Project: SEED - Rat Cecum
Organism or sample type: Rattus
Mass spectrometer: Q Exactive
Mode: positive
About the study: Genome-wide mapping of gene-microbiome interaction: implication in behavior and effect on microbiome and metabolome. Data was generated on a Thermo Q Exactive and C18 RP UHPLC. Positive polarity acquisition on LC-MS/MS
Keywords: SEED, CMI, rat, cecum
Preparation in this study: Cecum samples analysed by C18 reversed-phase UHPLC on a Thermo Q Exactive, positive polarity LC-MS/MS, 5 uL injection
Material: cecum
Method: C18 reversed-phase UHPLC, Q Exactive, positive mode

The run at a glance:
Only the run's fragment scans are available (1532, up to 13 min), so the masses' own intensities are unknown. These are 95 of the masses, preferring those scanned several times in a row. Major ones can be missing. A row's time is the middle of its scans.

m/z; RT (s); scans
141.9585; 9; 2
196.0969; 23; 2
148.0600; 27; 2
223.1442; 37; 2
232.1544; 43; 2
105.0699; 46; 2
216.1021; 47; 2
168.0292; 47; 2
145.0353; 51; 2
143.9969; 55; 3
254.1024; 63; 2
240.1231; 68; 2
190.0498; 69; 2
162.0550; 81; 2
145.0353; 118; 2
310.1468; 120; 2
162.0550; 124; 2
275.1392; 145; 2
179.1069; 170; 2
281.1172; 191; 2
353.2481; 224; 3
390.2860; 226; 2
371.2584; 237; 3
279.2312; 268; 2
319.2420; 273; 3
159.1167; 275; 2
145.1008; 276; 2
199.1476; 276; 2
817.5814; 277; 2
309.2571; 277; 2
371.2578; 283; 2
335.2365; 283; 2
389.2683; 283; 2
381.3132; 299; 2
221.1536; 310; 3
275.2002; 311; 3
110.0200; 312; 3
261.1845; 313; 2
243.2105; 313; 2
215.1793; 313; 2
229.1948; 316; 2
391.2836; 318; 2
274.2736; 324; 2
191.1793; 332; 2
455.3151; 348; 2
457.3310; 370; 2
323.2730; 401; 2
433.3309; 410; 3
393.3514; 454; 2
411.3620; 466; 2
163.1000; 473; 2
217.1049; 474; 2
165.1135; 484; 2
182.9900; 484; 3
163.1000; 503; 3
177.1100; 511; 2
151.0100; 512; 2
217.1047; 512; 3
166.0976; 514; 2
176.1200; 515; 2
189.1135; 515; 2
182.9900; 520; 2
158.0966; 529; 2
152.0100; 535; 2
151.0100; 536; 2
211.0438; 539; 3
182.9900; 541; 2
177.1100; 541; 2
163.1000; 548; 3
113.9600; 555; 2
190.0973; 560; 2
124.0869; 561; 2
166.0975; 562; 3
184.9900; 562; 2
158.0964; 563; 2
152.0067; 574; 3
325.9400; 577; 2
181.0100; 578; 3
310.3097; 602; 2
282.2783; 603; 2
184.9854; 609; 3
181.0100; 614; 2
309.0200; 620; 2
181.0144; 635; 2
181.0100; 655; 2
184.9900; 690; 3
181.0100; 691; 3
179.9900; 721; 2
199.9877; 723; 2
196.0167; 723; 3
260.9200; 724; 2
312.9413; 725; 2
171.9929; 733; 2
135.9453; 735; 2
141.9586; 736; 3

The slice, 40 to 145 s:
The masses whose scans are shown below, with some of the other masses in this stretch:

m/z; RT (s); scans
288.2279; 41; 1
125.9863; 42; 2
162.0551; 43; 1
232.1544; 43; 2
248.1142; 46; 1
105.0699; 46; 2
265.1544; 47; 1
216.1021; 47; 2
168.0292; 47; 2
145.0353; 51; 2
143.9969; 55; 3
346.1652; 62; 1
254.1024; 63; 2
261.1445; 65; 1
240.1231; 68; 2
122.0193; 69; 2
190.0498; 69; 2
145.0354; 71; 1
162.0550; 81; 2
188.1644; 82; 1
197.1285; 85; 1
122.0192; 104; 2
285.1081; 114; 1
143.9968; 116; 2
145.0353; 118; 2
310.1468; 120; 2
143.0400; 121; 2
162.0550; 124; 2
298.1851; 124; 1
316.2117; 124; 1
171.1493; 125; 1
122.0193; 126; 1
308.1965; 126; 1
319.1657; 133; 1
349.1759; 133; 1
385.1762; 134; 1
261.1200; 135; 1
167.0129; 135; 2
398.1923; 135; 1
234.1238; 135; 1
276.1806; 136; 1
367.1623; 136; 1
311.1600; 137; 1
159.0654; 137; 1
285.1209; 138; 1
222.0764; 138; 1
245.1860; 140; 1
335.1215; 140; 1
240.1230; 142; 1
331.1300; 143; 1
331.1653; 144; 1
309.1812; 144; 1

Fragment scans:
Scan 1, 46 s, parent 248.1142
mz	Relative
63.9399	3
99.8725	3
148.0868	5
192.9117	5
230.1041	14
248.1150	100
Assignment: Ion formula probably C11H14N5O2+. Estimated probability 0.52.
Structure candidates for C11H15N5O3 [M+H-H2O]+, most likely first: Galidesivir, N=c1[nH]cnc2c(C3NC(CO)C(O)C3O)c[nH]c12 (27%); none of these (73%)
Assigned peaks: 248.1150 = C11H14N5O2+ (precursor); 230.1041 = C11H12N5O+ loss of H2O; 148.0868 = C8H10N3+

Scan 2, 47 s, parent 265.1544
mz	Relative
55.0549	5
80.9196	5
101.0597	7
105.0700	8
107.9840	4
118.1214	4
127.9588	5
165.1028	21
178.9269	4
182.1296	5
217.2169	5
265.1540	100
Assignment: Ion formula probably C14H21N2O3+. Estimated probability 0.88.
Assigned peaks: 265.1540 = C14H21N2O3+ (precursor); 165.1028 = C9H13N2O+; 105.0700 = C8H9+; 101.0597 = C5H9O2+; 55.0549 = C4H7+

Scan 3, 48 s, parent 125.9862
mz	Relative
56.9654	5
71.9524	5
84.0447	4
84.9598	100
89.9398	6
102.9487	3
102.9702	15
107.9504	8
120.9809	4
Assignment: Likely inorganic or metal-containing ion. Estimated probability 0.80.

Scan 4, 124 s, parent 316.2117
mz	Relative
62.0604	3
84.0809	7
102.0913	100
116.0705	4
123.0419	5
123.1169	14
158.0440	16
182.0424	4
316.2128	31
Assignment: C16H30NO5+; most likely C16H29NO5 as [M+H]+. No structure assigned. Estimated probability 0.87.
Structure candidates for C16H29NO5 [M+H]+, most likely first: COC(=O)CCC(=O)OCCN1C(C)(C)CC(O)CC1(C)C (11%); CC1(C)CC(OC(=O)CCCC(=O)O)CC(C)(C)N1CCO (in silico) (3%); COC(=O)CCC(=O)OC1CC(C)(C)N(CCO)C(C)(C)C1 (in silico) (3%); none of these (83%)
Assigned peaks: 316.2128 = C16H30NO5+ (precursor); 158.0440 = C6H8NO4+; 123.1169 = C9H15+; 116.0705 = C5H10NO2+; 102.0913 = C5H12NO+; 84.0809 = C5H10N+

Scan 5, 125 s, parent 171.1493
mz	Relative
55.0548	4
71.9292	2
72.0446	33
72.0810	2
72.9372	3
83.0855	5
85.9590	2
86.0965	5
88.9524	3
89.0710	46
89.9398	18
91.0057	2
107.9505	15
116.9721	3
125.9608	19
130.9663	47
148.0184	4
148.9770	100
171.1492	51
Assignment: Ion formula probably C9H19N2O+. Much of the strong signal is not assigned to this ion.

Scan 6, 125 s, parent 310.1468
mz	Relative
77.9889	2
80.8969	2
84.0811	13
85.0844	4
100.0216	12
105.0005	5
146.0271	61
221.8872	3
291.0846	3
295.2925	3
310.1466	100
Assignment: Ion formula probably C16H24NO3S+. A better scan would help confirm this. Estimated probability 0.80.
Structure candidates for C16H23NO3S [M+H]+, most likely first: CCC(C)(C)c1ccc(OCC2NC(C(=O)O)CS2)cc1 (24%); Cc1ccc(C(C)(C)C)c(OCC2NC(C(=O)O)CS2)c1 (7%); none of these (69%)
Assigned peaks: 310.1466 = C16H24NO3S+ (precursor); 146.0271 = C5H8NO2S+; 105.0005 = C3H5O2S+; 100.0216 = C4H6NS+; 84.0811 = C5H10N+

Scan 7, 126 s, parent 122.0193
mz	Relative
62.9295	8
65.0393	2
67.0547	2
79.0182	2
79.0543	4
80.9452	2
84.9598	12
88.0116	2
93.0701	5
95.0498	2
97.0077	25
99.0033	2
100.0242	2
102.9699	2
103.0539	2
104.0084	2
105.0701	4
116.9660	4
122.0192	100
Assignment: Formula: undetermined. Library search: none.

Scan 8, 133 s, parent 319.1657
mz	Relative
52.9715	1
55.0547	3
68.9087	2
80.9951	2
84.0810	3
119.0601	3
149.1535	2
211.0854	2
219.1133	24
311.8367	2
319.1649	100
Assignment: Ion formula probably C17H23N2O4+. A better scan would help confirm this. Estimated probability 0.68.
Assigned peaks: 319.1649 = C17H23N2O4+ (precursor); 219.1133 = C12H15N2O2+; 119.0601 = C7H7N2+; 84.0810 = C5H10N+; 55.0547 = C4H7+

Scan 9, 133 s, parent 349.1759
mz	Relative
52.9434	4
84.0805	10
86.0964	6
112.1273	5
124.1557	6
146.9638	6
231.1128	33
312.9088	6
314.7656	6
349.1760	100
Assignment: By mass alone: 86.0964 C5H12N+, 84.0805 C5H10N+. Tentative formulas, best first: C18H25N2O5+, score 0.19. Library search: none.

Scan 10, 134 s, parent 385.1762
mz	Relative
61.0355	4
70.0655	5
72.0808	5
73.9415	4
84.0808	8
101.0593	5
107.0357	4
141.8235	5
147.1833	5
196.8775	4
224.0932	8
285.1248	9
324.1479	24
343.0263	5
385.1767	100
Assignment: Ion formula probably C21H25N2O5+. A better scan would help confirm this. Estimated probability 0.75.
Assigned peaks: 385.1767 = C21H25N2O5+ (precursor); 324.1479 = C19H20N2O3+•; 107.0357 = C6H5NO+•; 101.0593 = C5H9O2+; 84.0808 = C5H10N+; 72.0808 = C4H10N+; 70.0655 = C4H8N+

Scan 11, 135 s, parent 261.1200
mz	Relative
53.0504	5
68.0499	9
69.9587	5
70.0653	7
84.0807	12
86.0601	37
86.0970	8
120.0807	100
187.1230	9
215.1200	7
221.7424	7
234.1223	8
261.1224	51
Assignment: By mass alone: 120.0807 C8H10N+, 86.0970 C5H12N+, 86.0601 C4H8NO+, 84.0807 C5H10N+, 70.0653 C4H8N+, 68.0499 C4H6N+. Formula: undetermined. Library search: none.

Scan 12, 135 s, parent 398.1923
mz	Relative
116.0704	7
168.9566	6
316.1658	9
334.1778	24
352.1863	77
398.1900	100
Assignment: Losses from the precursor: CH2O2 to 352.1863, CH2O2 + H2O to 334.1778. By mass alone: 116.0704 C5H10NO2+. Formula: undetermined. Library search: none.

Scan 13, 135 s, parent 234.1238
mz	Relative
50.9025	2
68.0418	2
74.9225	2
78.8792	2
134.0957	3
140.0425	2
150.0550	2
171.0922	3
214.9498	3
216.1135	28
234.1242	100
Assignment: C12H16N3O2+; most likely C12H15N3O2 as [M+H]+. No structure assigned. Estimated probability 0.80.
Assigned peaks: 234.1242 = C12H16N3O2+ (precursor); 216.1135 = C12H14N3O+ loss of H2O; 171.0922 = C11H11N2+ loss of CH5NO2; 150.0550 = C8H8NO2+ loss of C4H8N2; 134.0957 = C9H12N+

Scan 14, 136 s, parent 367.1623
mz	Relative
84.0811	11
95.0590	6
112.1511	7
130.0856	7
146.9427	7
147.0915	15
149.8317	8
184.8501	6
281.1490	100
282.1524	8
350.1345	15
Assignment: By mass alone: 147.0915 C9H11N2+, 84.0811 C5H10N+. Tentative formulas, best first: C16H23N4O6+, score 0.18. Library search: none.

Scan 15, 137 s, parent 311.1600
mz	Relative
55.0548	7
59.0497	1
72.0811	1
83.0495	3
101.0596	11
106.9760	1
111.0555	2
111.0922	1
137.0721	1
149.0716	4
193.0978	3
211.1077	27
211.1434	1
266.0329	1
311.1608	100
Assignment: Ion formula probably C15H23N2O5+. A better scan would help confirm this. Estimated probability 0.70.
Assigned peaks: 311.1608 = C15H23N2O5+ (precursor); 211.1077 = C10H15N2O3+; 193.0978 = C10H13N2O2+; 149.0716 = C8H9N2O+; 111.0555 = C5H7N2O+; 101.0596 = C5H9O2+; 83.0495 = C5H7O+; 59.0497 = C3H7O+; 55.0548 = C4H7+

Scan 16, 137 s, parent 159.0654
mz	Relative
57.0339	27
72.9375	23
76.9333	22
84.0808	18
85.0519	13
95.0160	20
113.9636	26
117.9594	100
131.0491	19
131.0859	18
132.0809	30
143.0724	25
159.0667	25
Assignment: By mass alone: 57.0339 C3H5O+. Formula: undetermined. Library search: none.

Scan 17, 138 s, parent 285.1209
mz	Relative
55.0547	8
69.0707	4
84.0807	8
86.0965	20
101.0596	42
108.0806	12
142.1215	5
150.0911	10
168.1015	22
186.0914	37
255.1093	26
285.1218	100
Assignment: C14H18N2NaO3+; most likely C14H18N2O3 as [M+Na]+. No structure assigned. A better scan would help confirm this. Estimated probability 0.78.
Assigned peaks: 285.1218 = C14H18N2NaO3+ (precursor); 255.1093 = C13H16N2NaO2+ loss of CH2O; 186.0914 = C12H12NO+ loss of C2H6NNaO2; 168.1015 = C9H14NO2+; 150.0911 = C9H12NO+; 108.0806 = C7H10N+; 101.0596 = C5H9O2+; 86.0965 = C5H12N+; 84.0807 = C5H10N+; 69.0707 = C5H9+; 55.0547 = C4H7+

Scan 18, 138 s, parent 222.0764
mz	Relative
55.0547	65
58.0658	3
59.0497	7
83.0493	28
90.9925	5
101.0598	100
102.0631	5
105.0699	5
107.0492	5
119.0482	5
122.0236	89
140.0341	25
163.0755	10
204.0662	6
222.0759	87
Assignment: C11H12NO4+; most likely C11H11NO4 as [M+H]+. No structure assigned. A better scan would help confirm this. Estimated probability 0.71.
Assigned peaks: 222.0759 = C11H12NO4+ (precursor); 204.0662 = C11H10NO3+ loss of H2O; 163.0755 = C10H11O2+ loss of CHNO2; 140.0341 = C6H6NO3+ loss of C5H6O; 122.0236 = C6H4NO2+; 119.0482 = C8H7O+; 107.0492 = C7H7O+; 105.0699 = C8H9+; 101.0598 = C5H9O2+; 83.0493 = C5H7O+; 59.0497 = C3H7O+; 55.0547 = C4H7+

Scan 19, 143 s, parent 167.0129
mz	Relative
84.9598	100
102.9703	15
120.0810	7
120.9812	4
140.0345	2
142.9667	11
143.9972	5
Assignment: Likely inorganic or metal-containing ion. Estimated probability 0.80.

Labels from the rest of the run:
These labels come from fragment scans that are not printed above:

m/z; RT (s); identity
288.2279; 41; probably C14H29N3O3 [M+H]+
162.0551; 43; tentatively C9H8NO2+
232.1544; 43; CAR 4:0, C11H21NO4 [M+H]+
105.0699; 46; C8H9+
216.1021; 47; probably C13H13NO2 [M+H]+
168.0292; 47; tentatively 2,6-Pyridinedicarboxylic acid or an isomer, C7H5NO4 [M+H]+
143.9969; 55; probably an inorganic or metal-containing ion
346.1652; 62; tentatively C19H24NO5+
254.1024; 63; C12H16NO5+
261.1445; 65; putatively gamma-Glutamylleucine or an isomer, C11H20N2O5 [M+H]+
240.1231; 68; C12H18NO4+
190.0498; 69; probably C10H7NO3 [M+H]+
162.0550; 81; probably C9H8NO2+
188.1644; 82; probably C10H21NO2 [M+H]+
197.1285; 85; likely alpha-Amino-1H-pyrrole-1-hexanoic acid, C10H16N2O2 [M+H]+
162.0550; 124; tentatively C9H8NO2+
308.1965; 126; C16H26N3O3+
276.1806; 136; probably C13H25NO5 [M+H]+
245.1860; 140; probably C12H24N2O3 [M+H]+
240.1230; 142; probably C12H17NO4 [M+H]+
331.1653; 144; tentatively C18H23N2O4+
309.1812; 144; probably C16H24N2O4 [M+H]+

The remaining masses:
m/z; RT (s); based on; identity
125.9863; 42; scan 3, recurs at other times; probably an inorganic or metal-containing ion (perhaps background, or a peak's tail)
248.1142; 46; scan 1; tentatively C11H14N5O2+
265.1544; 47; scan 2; tentatively C14H21N2O3+
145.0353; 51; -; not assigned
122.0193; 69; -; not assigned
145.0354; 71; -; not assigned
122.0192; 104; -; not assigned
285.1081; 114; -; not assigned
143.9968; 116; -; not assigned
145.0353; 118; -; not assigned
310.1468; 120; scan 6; tentatively C16H24NO3S+
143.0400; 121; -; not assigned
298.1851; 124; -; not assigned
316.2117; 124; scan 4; probably C16H29NO5 [M+H]+
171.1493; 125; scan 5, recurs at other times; tentatively C9H19N2O+ (the spectrum may be mixed) (perhaps background, or a peak's tail)
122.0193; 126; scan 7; not assigned
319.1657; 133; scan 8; tentatively C17H23N2O4+
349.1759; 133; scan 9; not assigned
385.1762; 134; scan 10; tentatively C21H25N2O5+
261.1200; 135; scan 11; not assigned
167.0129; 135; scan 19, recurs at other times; probably an inorganic or metal-containing ion (perhaps background, or a peak's tail)
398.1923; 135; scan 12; not assigned
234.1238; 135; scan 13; probably C12H15N3O2 [M+H]+
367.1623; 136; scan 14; not assigned
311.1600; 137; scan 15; tentatively C15H23N2O5+
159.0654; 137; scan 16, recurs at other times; not assigned (perhaps background, or a peak's tail)
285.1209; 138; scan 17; probably C14H18N2O3 [M+Na]+
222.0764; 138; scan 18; probably C11H11NO4 [M+H]+
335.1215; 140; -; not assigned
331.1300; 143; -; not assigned